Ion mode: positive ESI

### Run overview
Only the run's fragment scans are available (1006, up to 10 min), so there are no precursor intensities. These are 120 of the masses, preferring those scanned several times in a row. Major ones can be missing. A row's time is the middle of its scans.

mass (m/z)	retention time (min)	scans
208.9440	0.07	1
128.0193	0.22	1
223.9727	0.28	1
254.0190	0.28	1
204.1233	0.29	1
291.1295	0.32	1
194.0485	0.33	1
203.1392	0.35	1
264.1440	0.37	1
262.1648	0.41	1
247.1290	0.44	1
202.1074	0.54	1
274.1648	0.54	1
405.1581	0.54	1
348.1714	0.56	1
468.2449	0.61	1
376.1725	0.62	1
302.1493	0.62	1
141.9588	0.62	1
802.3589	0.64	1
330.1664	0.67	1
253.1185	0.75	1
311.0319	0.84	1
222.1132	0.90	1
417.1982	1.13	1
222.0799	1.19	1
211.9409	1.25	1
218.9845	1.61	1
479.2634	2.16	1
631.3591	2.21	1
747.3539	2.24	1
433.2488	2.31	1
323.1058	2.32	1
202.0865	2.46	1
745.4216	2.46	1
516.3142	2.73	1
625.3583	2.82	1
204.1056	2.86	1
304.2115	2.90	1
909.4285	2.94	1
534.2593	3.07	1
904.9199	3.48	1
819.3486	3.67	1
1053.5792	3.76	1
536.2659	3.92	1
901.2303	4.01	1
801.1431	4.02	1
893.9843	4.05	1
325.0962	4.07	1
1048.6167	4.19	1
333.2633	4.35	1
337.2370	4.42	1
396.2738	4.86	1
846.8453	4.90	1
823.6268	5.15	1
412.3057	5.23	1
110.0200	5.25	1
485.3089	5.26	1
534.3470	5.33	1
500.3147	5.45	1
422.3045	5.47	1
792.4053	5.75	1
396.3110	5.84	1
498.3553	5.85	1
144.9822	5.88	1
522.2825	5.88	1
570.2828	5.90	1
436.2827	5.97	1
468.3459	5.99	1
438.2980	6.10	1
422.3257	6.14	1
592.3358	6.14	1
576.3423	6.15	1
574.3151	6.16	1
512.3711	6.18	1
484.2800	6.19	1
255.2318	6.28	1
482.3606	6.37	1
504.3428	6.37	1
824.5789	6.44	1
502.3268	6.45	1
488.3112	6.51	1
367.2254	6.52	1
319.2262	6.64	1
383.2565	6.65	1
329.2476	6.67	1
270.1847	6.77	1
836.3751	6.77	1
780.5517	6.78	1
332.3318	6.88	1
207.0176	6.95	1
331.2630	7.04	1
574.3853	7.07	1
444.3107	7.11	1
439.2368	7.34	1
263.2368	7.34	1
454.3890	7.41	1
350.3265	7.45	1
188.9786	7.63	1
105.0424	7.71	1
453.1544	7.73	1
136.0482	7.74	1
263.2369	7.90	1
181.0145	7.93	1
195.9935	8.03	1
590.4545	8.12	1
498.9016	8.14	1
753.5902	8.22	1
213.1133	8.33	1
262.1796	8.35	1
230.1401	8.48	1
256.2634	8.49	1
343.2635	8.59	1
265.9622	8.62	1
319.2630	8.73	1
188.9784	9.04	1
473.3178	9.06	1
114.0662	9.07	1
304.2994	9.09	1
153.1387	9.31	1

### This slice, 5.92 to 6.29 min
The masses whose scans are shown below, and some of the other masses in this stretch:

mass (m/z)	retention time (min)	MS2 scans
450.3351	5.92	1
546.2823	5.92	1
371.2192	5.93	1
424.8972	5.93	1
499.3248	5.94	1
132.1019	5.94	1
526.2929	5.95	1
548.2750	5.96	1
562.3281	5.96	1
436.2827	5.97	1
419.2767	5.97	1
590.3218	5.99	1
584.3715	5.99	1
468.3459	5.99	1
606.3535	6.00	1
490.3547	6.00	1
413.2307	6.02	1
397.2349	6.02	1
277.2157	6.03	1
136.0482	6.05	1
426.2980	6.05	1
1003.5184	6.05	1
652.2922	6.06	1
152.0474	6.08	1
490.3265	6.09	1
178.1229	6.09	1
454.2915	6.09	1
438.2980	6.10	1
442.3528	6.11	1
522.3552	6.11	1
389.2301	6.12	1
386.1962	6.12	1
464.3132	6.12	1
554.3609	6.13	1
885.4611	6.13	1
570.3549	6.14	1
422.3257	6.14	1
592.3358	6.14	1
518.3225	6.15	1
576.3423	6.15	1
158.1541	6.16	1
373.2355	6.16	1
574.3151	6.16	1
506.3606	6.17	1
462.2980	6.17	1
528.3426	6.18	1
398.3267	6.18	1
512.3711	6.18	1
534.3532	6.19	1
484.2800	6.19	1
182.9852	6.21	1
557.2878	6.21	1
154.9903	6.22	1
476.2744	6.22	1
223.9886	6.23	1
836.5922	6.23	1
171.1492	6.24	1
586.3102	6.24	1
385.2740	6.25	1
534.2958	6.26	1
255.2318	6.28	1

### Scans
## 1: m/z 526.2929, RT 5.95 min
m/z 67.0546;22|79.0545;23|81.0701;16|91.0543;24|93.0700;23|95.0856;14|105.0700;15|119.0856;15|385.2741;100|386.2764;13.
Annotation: lysophosphatidylethanolamine; LPE 22:6; C27H44NO7P; [M+H]+. The chain is known only by its carbons and double bonds.
Peaks: 67.0546 C5H7+; 79.0545 C6H7+; 81.0701 C6H9+; 91.0543 C7H7+; 93.0700 C7H9+; 95.0856 C7H11+; 105.0700 C8H9+; 119.0856 C9H11+; 385.2741 C25H37O3+

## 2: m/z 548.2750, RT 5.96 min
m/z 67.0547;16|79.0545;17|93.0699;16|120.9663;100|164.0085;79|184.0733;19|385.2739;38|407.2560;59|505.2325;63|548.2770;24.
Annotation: Comes out with scan 1, and together they fit one molecule, C27H44NO7P, as [M+H]+ there and [M+Na]+ here. The ion is then C27H44NNaO7P+.
Peaks: 67.0547 C5H7+; 79.0545 C6H7+; 93.0699 C7H9+; 164.0085 C2H8NNaO4P+; 385.2739 C25H37O3+; 407.2560 C25H36NaO3+; 505.2325 C25H39NaO7P+ (C2H5N lost); 548.2770 C27H44NNaO7P+ precursor

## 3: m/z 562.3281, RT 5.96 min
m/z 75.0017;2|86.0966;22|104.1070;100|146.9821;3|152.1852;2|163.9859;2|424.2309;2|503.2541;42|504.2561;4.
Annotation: A weak lead: LPC 18:0, C26H54NO7P, [M+K]+. (p = 0.56).
Peaks: 86.0966 C5H12N+; 104.1070 C5H14NO+; 503.2541 C23H45KO7P+ (C3H9N lost)

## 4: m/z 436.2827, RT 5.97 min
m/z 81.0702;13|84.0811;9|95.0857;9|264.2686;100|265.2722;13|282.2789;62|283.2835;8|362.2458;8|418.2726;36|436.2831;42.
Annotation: A weak lead: LPE O-16:2, C21H42NO6P, [M+H]+. (p = 0.69).
Peaks: 81.0702 C6H9+; 84.0811 C5H10N+; 95.0857 C7H11+; 264.2686 C18H34N+; 282.2789 C18H36NO+; 362.2458 C18H37NO4P+ (C3H6O2 lost); 418.2726 C21H41NO5P+ (H2O lost); 436.2831 C21H43NO6P+ precursor

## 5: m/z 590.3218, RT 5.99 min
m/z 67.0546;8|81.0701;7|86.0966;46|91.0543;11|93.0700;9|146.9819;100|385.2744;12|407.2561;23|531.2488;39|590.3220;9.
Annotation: A weak lead: LPC 22:6, C30H50NO7P, [M+Na]+. (p = 0.60).
Peaks: 67.0546 C5H7+; 81.0701 C6H9+; 86.0966 C5H12N+; 91.0543 C7H7+; 93.0700 C7H9+; 146.9819 C2H5NaO4P+; 385.2744 C25H37O3+; 531.2488 C27H41NaO7P+ (C3H9N lost); 590.3220 C30H50NNaO7P+ precursor

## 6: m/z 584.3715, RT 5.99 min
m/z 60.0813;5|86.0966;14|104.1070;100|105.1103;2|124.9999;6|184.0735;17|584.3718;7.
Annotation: Best ion formula, uncertain: C31H55NO7P+. (p = 0.78). Likely class: Glycerophospholipids.
Peaks: 60.0813 C3H10N+; 86.0966 C5H12N+; 104.1070 C5H14NO+; 124.9999 C2H6O4P+; 184.0735 C5H15NO4P+; 584.3718 C31H55NO7P+ precursor

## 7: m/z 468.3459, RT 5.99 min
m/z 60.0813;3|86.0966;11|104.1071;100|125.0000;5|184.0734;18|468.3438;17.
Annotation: Probably LPC O-15:0, C23H50NO6P, as [M+H]+. (p = 0.83).
Peaks: 86.0966 C5H12N+; 104.1071 C5H14NO+; 125.0000 C2H6O4P+; 184.0734 C5H15NO4P+; 468.3438 C23H51NO6P+ precursor

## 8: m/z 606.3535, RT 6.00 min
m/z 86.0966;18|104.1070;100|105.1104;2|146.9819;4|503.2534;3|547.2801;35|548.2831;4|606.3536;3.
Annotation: A weak lead: LPC 23:5, C31H54NO7P, [M+Na]+. (p = 0.53).
Peaks: 86.0966 C5H12N+; 104.1070 C5H14NO+; 146.9819 C2H5NaO4P+; 547.2801 C28H45NaO7P+ (C3H9N lost); 606.3536 C31H54NNaO7P+ precursor

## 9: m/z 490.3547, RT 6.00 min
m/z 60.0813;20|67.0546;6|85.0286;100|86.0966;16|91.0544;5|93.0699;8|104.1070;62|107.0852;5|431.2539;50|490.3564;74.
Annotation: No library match. No confident formula. Small ions: 107.0852 C8H11+, 104.1070 C5H14NO+, 93.0699 C7H9+, 91.0544 C7H7+, 86.0966 C5H12N+, 85.0286 C4H5O2+, 67.0546 C5H7+, 60.0813 C3H10N+.

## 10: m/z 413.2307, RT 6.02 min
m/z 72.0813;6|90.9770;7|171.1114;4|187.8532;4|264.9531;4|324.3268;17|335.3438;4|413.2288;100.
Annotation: Best ion formula, uncertain: C23H34NaO5+. This ion alone may not settle the call.

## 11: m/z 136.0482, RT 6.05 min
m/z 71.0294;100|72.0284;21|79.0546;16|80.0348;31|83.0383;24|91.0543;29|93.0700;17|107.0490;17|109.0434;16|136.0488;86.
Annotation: Best ion formula, uncertain: C4H7N3NaO+. This ion alone may not settle the call.

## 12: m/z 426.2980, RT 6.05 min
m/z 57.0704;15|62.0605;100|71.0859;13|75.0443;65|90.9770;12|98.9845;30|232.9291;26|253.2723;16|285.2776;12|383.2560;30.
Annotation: Probably LPE O-15:0, C20H44NO6P, as [M+H]+. (p = 0.71).
Peaks: 57.0704 C4H9+; 62.0605 C2H8NO+; 71.0859 C5H11+; 75.0443 C3H7O2+; 98.9845 H4O4P+; 383.2560 C18H40O6P+ (C2H5N lost)

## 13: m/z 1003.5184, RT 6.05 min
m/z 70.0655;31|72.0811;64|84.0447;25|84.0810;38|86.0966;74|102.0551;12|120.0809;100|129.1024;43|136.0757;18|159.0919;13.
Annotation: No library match. No confident formula. Small ions: 159.0919 C10H11N2+, 136.0757 C8H10NO+, 129.1024 C6H13N2O+, 120.0809 C8H10N+, 102.0551 C4H8NO2+, 86.0966 C5H12N+, 84.0810 C5H10N+, 84.0447 C4H6NO+, 72.0811 C4H10N+, 70.0655 C4H8N+.

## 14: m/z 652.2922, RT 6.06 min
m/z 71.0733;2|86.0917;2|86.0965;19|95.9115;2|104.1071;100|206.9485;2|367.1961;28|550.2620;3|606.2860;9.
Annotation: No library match. Formula candidates: C27H46N3O15+ 0.50. Top candidate: [M+H]+ of C27H45N3O15. Under C27H46N3O15+: assigned product ions: 606.2860 C26H44N3O13+, 367.1961 C16H31O9+, 104.1071 C5H14NO+, 86.0965 C5H12N+.

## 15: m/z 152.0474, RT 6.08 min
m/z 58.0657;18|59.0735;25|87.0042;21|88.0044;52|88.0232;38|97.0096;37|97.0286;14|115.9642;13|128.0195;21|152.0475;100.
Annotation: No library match. No confident formula. Small ions: 97.0286 C5H5O2+, 58.0657 C3H8N+.

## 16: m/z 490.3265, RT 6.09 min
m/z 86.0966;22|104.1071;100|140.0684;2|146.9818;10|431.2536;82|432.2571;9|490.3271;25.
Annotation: Probably LPC O-15:0, C23H50NO6P, as [M+Na]+. (p = 0.72).
Peaks: 86.0966 C5H12N+; 104.1071 C5H14NO+; 146.9818 C2H5NaO4P+; 431.2536 C20H41NaO6P+ (C3H9N lost); 490.3271 C23H50NNaO6P+ precursor

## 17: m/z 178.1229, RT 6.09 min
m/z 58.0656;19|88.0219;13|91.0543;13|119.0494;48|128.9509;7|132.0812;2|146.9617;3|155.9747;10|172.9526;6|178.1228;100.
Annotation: Ion formula C11H16NO+; adduct and structure open. A better scan would help confirm this. (p = 0.98).
Ranked candidates for C11H16NO [M]+: trimethyl(phenacyl)azanium, C[N+](C)(C)CC(=O)c1ccccc1 0.36; (2-formylphenyl)methyl-trimethylazanium, C[N+](C)(C)Cc1ccccc1C=O 0.24; other 0.40
Peaks: 58.0656 C3H8N+; 91.0543 C7H7+ (C4H9NO lost); 119.0494 C8H7O+ (C3H9N lost); 132.0812 C9H10N+ (C2H6O lost); 178.1228 C11H16NO+ precursor

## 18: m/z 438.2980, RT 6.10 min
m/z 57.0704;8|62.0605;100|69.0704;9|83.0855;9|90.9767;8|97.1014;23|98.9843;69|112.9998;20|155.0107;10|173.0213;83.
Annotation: Likely formula C21H44NO6P ([M+H]+, ion C21H45NO6P+). (p = 0.96). Likely class: Glycerophospholipids.
Peaks: 57.0704 C4H9+; 62.0605 C2H8NO+; 69.0704 C5H9+; 83.0855 C6H11+; 97.1014 C7H13+; 98.9843 H4O4P+; 112.9998 CH6O4P+; 155.0107 C3H8O5P+; 173.0213 C3H10O6P+

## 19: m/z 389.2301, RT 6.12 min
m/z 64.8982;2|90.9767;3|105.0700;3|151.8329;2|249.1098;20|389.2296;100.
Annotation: Best ion formula, uncertain: C21H34NaO5+. (p = 0.90).
Peaks: 105.0700 C8H9+; 249.1098 C12H18NaO4+; 389.2296 C21H34NaO5+ precursor

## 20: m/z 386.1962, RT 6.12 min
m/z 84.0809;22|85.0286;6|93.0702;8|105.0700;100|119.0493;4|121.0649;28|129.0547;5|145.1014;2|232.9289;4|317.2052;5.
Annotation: Best ion formula, uncertain: C22H28NO5+. (p = 0.78).
Peaks: 85.0286 C4H5O2+; 93.0702 C7H9+; 105.0700 C8H9+; 121.0649 C8H9O+; 129.0547 C6H9O3+

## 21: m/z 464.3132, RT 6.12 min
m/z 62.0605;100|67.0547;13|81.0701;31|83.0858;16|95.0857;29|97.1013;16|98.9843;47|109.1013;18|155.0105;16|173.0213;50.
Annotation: A weak lead: LPE O-18:2, C23H46NO6P, [M+H]+. (p = 0.55).
Peaks: 62.0605 C2H8NO+; 67.0547 C5H7+; 81.0701 C6H9+; 83.0858 C6H11+; 95.0857 C7H11+; 97.1013 C7H13+; 98.9843 H4O4P+; 109.1013 C8H13+; 155.0105 C3H8O5P+; 173.0213 C3H10O6P+

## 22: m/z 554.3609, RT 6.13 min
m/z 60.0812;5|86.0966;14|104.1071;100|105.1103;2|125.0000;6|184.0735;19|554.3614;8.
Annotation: Best ion formula, uncertain: C30H53NO6P+. (p = 0.79). Likely class: Glycerophospholipids.
Peaks: 60.0812 C3H10N+; 86.0966 C5H12N+; 104.1071 C5H14NO+; 125.0000 C2H6O4P+; 184.0735 C5H15NO4P+; 554.3614 C30H53NO6P+ precursor

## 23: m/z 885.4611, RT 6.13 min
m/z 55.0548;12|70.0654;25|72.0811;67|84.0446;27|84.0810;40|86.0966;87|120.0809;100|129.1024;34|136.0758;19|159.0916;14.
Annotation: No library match. No confident formula. Small ions: 159.0916 C10H11N2+, 136.0758 C8H10NO+, 129.1024 C6H13N2O+, 120.0809 C8H10N+, 86.0966 C5H12N+, 84.0810 C5H10N+, 84.0446 C4H6NO+, 72.0811 C4H10N+, 70.0654 C4H8N+, 55.0548 C4H7+.

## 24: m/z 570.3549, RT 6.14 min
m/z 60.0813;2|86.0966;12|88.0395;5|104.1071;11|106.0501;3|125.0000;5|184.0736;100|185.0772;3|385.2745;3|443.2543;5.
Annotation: Lipid: LPC 22:5 (C30H52NO7P, [M+H]+). Double-bond position and branching are not determined.
Peaks: 86.0966 C5H12N+; 88.0395 C3H6NO2+; 104.1071 C5H14NO+; 125.0000 C2H6O4P+; 184.0736 C5H15NO4P+; 443.2543 C23H40O6P+

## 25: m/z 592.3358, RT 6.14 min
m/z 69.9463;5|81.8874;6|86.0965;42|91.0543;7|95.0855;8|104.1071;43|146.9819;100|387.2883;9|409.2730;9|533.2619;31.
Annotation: Appears at about the same time as scan 24, and the two masses fit one molecule, C30H52NO7P, as [M+H]+ there and [M+Na]+ here. Probably LPC 22:5, C30H52NO7P, as [M+Na]+. (p = 0.81).
Peaks: 86.0965 C5H12N+; 91.0543 C7H7+; 95.0855 C7H11+; 104.1071 C5H14NO+; 146.9819 C2H5NaO4P+; 533.2619 C27H43NaO7P+ (C3H9N lost)

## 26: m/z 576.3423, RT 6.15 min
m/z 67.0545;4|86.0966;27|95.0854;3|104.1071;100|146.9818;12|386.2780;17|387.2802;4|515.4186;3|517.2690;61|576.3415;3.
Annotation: Best ion formula, uncertain: C30H52NNaO6P+. (p = 0.77). Likely class: Glycerophospholipids. This ion alone may not settle the call.
Peaks: 86.0966 C5H12N+; 104.1071 C5H14NO+; 146.9818 C2H5NaO4P+; 386.2780 C23H39NaO3+•; 517.2690 C27H43NaO6P+ (C3H9N lost); 576.3415 C30H52NNaO6P+ precursor

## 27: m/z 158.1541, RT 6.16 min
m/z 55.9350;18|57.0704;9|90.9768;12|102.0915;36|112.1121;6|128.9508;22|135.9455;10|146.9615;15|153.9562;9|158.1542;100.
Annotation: Likely formula C9H19NO ([M+H]+, ion C9H20NO+).

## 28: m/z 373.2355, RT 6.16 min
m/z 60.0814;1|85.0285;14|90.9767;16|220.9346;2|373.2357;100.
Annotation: Best ion formula, uncertain: C18H38KO5+. This ion alone may not settle the call.

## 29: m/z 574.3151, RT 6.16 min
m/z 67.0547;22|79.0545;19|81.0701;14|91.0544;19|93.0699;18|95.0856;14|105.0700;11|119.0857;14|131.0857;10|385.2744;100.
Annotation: A weak lead: LPG 22:6, C28H45O9P, [M+NH4]+. (p = 0.55).
Peaks: 67.0547 C5H7+; 79.0545 C6H7+; 81.0701 C6H9+; 91.0544 C7H7+; 93.0699 C7H9+; 95.0856 C7H11+; 105.0700 C8H9+; 119.0857 C9H11+; 131.0857 C10H11+; 385.2744 C25H37O3+

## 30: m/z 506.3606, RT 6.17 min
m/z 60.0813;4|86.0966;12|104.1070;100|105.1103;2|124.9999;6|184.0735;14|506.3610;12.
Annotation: Probably LPC O-18:2, C26H52NO6P, as [M+H]+. (p = 0.78).
Peaks: 60.0813 C3H10N+; 86.0966 C5H12N+; 104.1070 C5H14NO+; 124.9999 C2H6O4P+; 184.0735 C5H15NO4P+; 506.3610 C26H53NO6P+ precursor

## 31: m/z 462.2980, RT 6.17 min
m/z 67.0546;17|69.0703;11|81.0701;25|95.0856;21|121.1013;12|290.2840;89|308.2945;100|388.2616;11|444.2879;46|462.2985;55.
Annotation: Probably LPE O-18:3, C23H44NO6P, as [M+H]+. (p = 0.85).
Peaks: 67.0546 C5H7+; 69.0703 C5H9+; 81.0701 C6H9+; 95.0856 C7H11+; 121.1013 C9H13+; 290.2840 C20H36N+; 308.2945 C20H38NO+; 388.2616 C20H39NO4P+ (C3H6O2 lost); 444.2879 C23H43NO5P+ (H2O lost); 462.2985 C23H45NO6P+ precursor

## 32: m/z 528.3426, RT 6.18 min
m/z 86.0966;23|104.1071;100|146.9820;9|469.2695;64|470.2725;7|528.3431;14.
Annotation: Elutes with scan 30, and together they fit one molecule, C26H52NO6P, as [M+H]+ there and [M+Na]+ here. Probably LPC O-18:2, C26H52NO6P, as [M+Na]+. (p = 0.83).
Peaks: 86.0966 C5H12N+; 104.1071 C5H14NO+; 146.9820 C2H5NaO4P+; 469.2695 C23H43NaO6P+ (C3H9N lost); 528.3431 C26H52NNaO6P+ precursor

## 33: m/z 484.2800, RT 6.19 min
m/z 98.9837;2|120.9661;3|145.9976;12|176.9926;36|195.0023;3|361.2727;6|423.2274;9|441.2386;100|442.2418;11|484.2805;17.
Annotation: Comes out with scan 31, and the two masses fit one molecule, C23H44NO6P, as [M+H]+ there and [M+Na]+ here. A weak lead: LPE O-18:3, C23H44NO6P, [M+Na]+. (p = 0.62).
Peaks: 145.9976 C2H6NNaO3P+; 176.9926 C3H7NaO5P+; 361.2727 C21H38NaO3+; 423.2274 C21H37NaO5P+ (C2H7NO lost); 441.2386 C21H39NaO6P+ (C2H5N lost); 484.2805 C23H44NNaO6P+ precursor

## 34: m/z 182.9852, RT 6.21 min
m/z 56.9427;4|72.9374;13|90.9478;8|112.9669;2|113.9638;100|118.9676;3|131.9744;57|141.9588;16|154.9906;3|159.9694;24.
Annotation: Likely inorganic or metal-containing ion. (p = 0.80)

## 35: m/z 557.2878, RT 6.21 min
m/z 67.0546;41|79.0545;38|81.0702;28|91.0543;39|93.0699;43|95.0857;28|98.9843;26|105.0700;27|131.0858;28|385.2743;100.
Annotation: Appears at about the same time as scan 29, and the two masses fit one molecule, C28H45O9P, as [M+NH4]+ there and [M+H]+ here. A weak lead: LPG 22:6, C28H45O9P, [M+H]+. (p = 0.64).
Peaks: 67.0546 C5H7+; 79.0545 C6H7+; 81.0702 C6H9+; 91.0543 C7H7+; 93.0699 C7H9+; 95.0857 C7H11+; 98.9843 H4O4P+; 105.0700 C8H9+; 131.0858 C10H11+; 385.2743 C25H37O3+

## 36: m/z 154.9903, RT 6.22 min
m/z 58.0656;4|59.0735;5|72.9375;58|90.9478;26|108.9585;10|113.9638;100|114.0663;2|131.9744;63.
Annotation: Likely inorganic or metal-containing ion. (p = 0.80)

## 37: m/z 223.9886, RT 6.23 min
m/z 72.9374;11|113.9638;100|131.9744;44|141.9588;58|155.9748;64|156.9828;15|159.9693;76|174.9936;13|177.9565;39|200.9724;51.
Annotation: Likely inorganic or metal-containing ion. (p = 0.80)

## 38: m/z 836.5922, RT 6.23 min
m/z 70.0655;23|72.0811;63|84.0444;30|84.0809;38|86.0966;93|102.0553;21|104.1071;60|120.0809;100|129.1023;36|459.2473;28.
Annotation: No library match. No confident formula. Small ions: 129.1023 C6H13N2O+, 120.0809 C8H10N+, 104.1071 C5H14NO+, 102.0553 C4H8NO2+, 86.0966 C5H12N+, 84.0809 C5H10N+, 84.0444 C4H6NO+, 72.0811 C4H10N+, 70.0655 C4H8N+.

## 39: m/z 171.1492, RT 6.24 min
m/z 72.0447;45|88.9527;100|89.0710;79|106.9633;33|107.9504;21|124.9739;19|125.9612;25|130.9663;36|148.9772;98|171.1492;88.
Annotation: Likely formula C9H18N2O ([M+H]+, ion C9H19N2O+). Much of the strong signal is not assigned to this ion.

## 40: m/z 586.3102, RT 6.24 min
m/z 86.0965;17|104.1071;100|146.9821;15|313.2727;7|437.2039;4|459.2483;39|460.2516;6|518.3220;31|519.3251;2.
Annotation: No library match. No confident formula. Small ions: 104.1071 C5H14NO+, 86.0965 C5H12N+.

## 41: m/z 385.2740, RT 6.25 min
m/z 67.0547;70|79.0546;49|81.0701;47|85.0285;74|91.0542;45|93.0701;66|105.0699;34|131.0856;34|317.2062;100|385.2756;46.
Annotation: Ion formula C25H37O3+; adduct and structure open. (p = 1.00).
Peaks: 67.0547 C5H7+; 79.0546 C6H7+; 81.0701 C6H9+; 85.0285 C4H5O2+; 91.0542 C7H7+; 93.0701 C7H9+; 105.0699 C8H9+; 131.0856 C10H11+; 385.2756 C25H37O3+ precursor

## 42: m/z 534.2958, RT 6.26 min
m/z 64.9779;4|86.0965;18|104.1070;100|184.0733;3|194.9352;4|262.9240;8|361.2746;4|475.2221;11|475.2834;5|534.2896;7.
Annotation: Probably LPC 16:0, C24H50NO7P, as [M+K]+. (p = 0.80).
Peaks: 86.0965 C5H12N+; 104.1070 C5H14NO+; 475.2221 C21H41KO7P+ (C3H9N lost)

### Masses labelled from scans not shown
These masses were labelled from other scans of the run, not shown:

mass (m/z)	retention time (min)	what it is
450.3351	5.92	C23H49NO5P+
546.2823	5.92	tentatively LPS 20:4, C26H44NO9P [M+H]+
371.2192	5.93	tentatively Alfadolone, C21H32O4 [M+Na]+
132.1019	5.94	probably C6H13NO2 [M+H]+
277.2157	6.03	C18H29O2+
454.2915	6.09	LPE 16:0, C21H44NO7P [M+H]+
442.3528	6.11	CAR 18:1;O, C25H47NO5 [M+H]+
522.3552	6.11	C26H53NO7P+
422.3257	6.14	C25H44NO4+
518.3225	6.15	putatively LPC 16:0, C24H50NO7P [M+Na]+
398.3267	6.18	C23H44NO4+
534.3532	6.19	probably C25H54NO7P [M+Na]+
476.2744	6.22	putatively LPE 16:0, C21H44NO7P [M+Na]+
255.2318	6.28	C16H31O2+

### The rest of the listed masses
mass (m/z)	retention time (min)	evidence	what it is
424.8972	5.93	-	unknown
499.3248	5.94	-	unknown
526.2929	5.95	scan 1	LPE 22:6, C27H44NO7P [M+H]+
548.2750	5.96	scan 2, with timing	probably [M+Na]+ of the molecule that gives 526.2929 (LPE 22:6)
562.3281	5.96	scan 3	tentatively LPC 18:0, C26H54NO7P [M+K]+
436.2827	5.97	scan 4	tentatively LPE O-16:2, C21H42NO6P [M+H]+
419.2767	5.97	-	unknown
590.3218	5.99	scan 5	tentatively LPC 22:6, C30H50NO7P [M+Na]+
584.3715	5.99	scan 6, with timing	probably [M+H]+ of the molecule that gives 606.3535 (tentatively LPC 23:5)
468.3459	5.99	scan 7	likely LPC O-15:0, C23H50NO6P [M+H]+
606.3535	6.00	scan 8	tentatively LPC 23:5, C31H54NO7P [M+Na]+
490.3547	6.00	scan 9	unknown
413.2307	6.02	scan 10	tentatively C23H34NaO5+
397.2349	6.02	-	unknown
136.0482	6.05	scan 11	tentatively C4H7N3NaO+
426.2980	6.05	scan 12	likely LPE O-15:0, C20H44NO6P [M+H]+
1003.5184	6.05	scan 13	unknown
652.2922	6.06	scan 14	unknown
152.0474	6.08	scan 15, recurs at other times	unknown (perhaps background, or a peak's tail)
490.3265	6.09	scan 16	likely LPC O-15:0, C23H50NO6P [M+Na]+
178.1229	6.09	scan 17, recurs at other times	probably C11H16NO+ (perhaps background, or a peak's tail)
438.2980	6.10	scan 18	probably C21H44NO6P [M+H]+
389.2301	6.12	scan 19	tentatively C21H34NaO5+
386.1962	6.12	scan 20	tentatively C22H28NO5+
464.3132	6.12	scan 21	tentatively LPE O-18:2, C23H46NO6P [M+H]+
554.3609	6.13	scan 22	tentatively C30H53NO6P+
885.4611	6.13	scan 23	unknown
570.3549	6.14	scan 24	LPC 22:5, C30H52NO7P [M+H]+
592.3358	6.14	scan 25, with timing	probably [M+Na]+ of the molecule that gives 570.3549 (LPC 22:5)
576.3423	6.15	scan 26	tentatively C30H52NNaO6P+
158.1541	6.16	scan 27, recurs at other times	probably C9H19NO [M+H]+ (perhaps background, or a peak's tail)
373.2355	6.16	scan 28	tentatively C18H38KO5+
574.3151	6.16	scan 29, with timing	probably [M+NH4]+ of the molecule that gives 557.2878 (tentatively LPG 22:6)
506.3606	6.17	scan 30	likely LPC O-18:2, C26H52NO6P [M+H]+
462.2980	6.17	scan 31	likely LPE O-18:3, C23H44NO6P [M+H]+
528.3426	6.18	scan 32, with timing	probably [M+Na]+ of the molecule that gives 506.3606 (likely LPC O-18:2)
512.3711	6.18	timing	probably [M+H]+ of the molecule that gives 534.3532 (C25H54NO7P)
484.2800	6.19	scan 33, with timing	probably [M+Na]+ of the molecule that gives 462.2980 (likely LPE O-18:3)
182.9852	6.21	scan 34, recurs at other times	probably an inorganic or metal-containing ion (perhaps background, or a peak's tail)
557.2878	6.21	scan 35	tentatively LPG 22:6, C28H45O9P [M+H]+
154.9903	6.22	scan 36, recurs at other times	probably an inorganic or metal-containing ion (perhaps background, or a peak's tail)
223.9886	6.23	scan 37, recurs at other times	probably an inorganic or metal-containing ion (perhaps background, or a peak's tail)
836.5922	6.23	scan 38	unknown
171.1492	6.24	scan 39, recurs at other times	probably C9H18N2O [M+H]+ (the spectrum may be mixed) (perhaps background, or a peak's tail)
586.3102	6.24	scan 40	unknown
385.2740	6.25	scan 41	C25H37O3+
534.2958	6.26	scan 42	likely LPC 16:0, C24H50NO7P [M+K]+

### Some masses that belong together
- At 5.95 min, 2 masses probably come from one molecule, LPE 22:6 (C27H44NO7P): 526.2929 [M+H]+ and 548.2750 [M+Na]+.
- At 6.00 min, 2 masses probably come from one molecule, tentatively LPC 23:5 (C31H54NO7P): 606.3535 [M+Na]+ and 584.3715 [M+H]+.
- At 6.14 min, 2 masses probably come from one molecule, LPC 22:5 (C30H52NO7P): 570.3549 [M+H]+ and 592.3358 [M+Na]+.
- At 6.17 min, 2 masses probably come from one molecule, likely LPC O-18:2 (C26H52NO6P): 506.3606 [M+H]+ and 528.3426 [M+Na]+.
- At 6.17 min, 2 masses probably come from one molecule, likely LPE O-18:3 (C23H44NO6P): 462.2980 [M+H]+ and 484.2800 [M+Na]+.
- At 6.19 min, 2 masses probably come from one molecule, C25H54NO7P: 534.3532 [M+Na]+ and 512.3711 [M+H]+.
- At 6.21 min, 2 masses probably come from one molecule, tentatively LPG 22:6 (C28H45O9P): 557.2878 [M+H]+ and 574.3151 [M+NH4]+.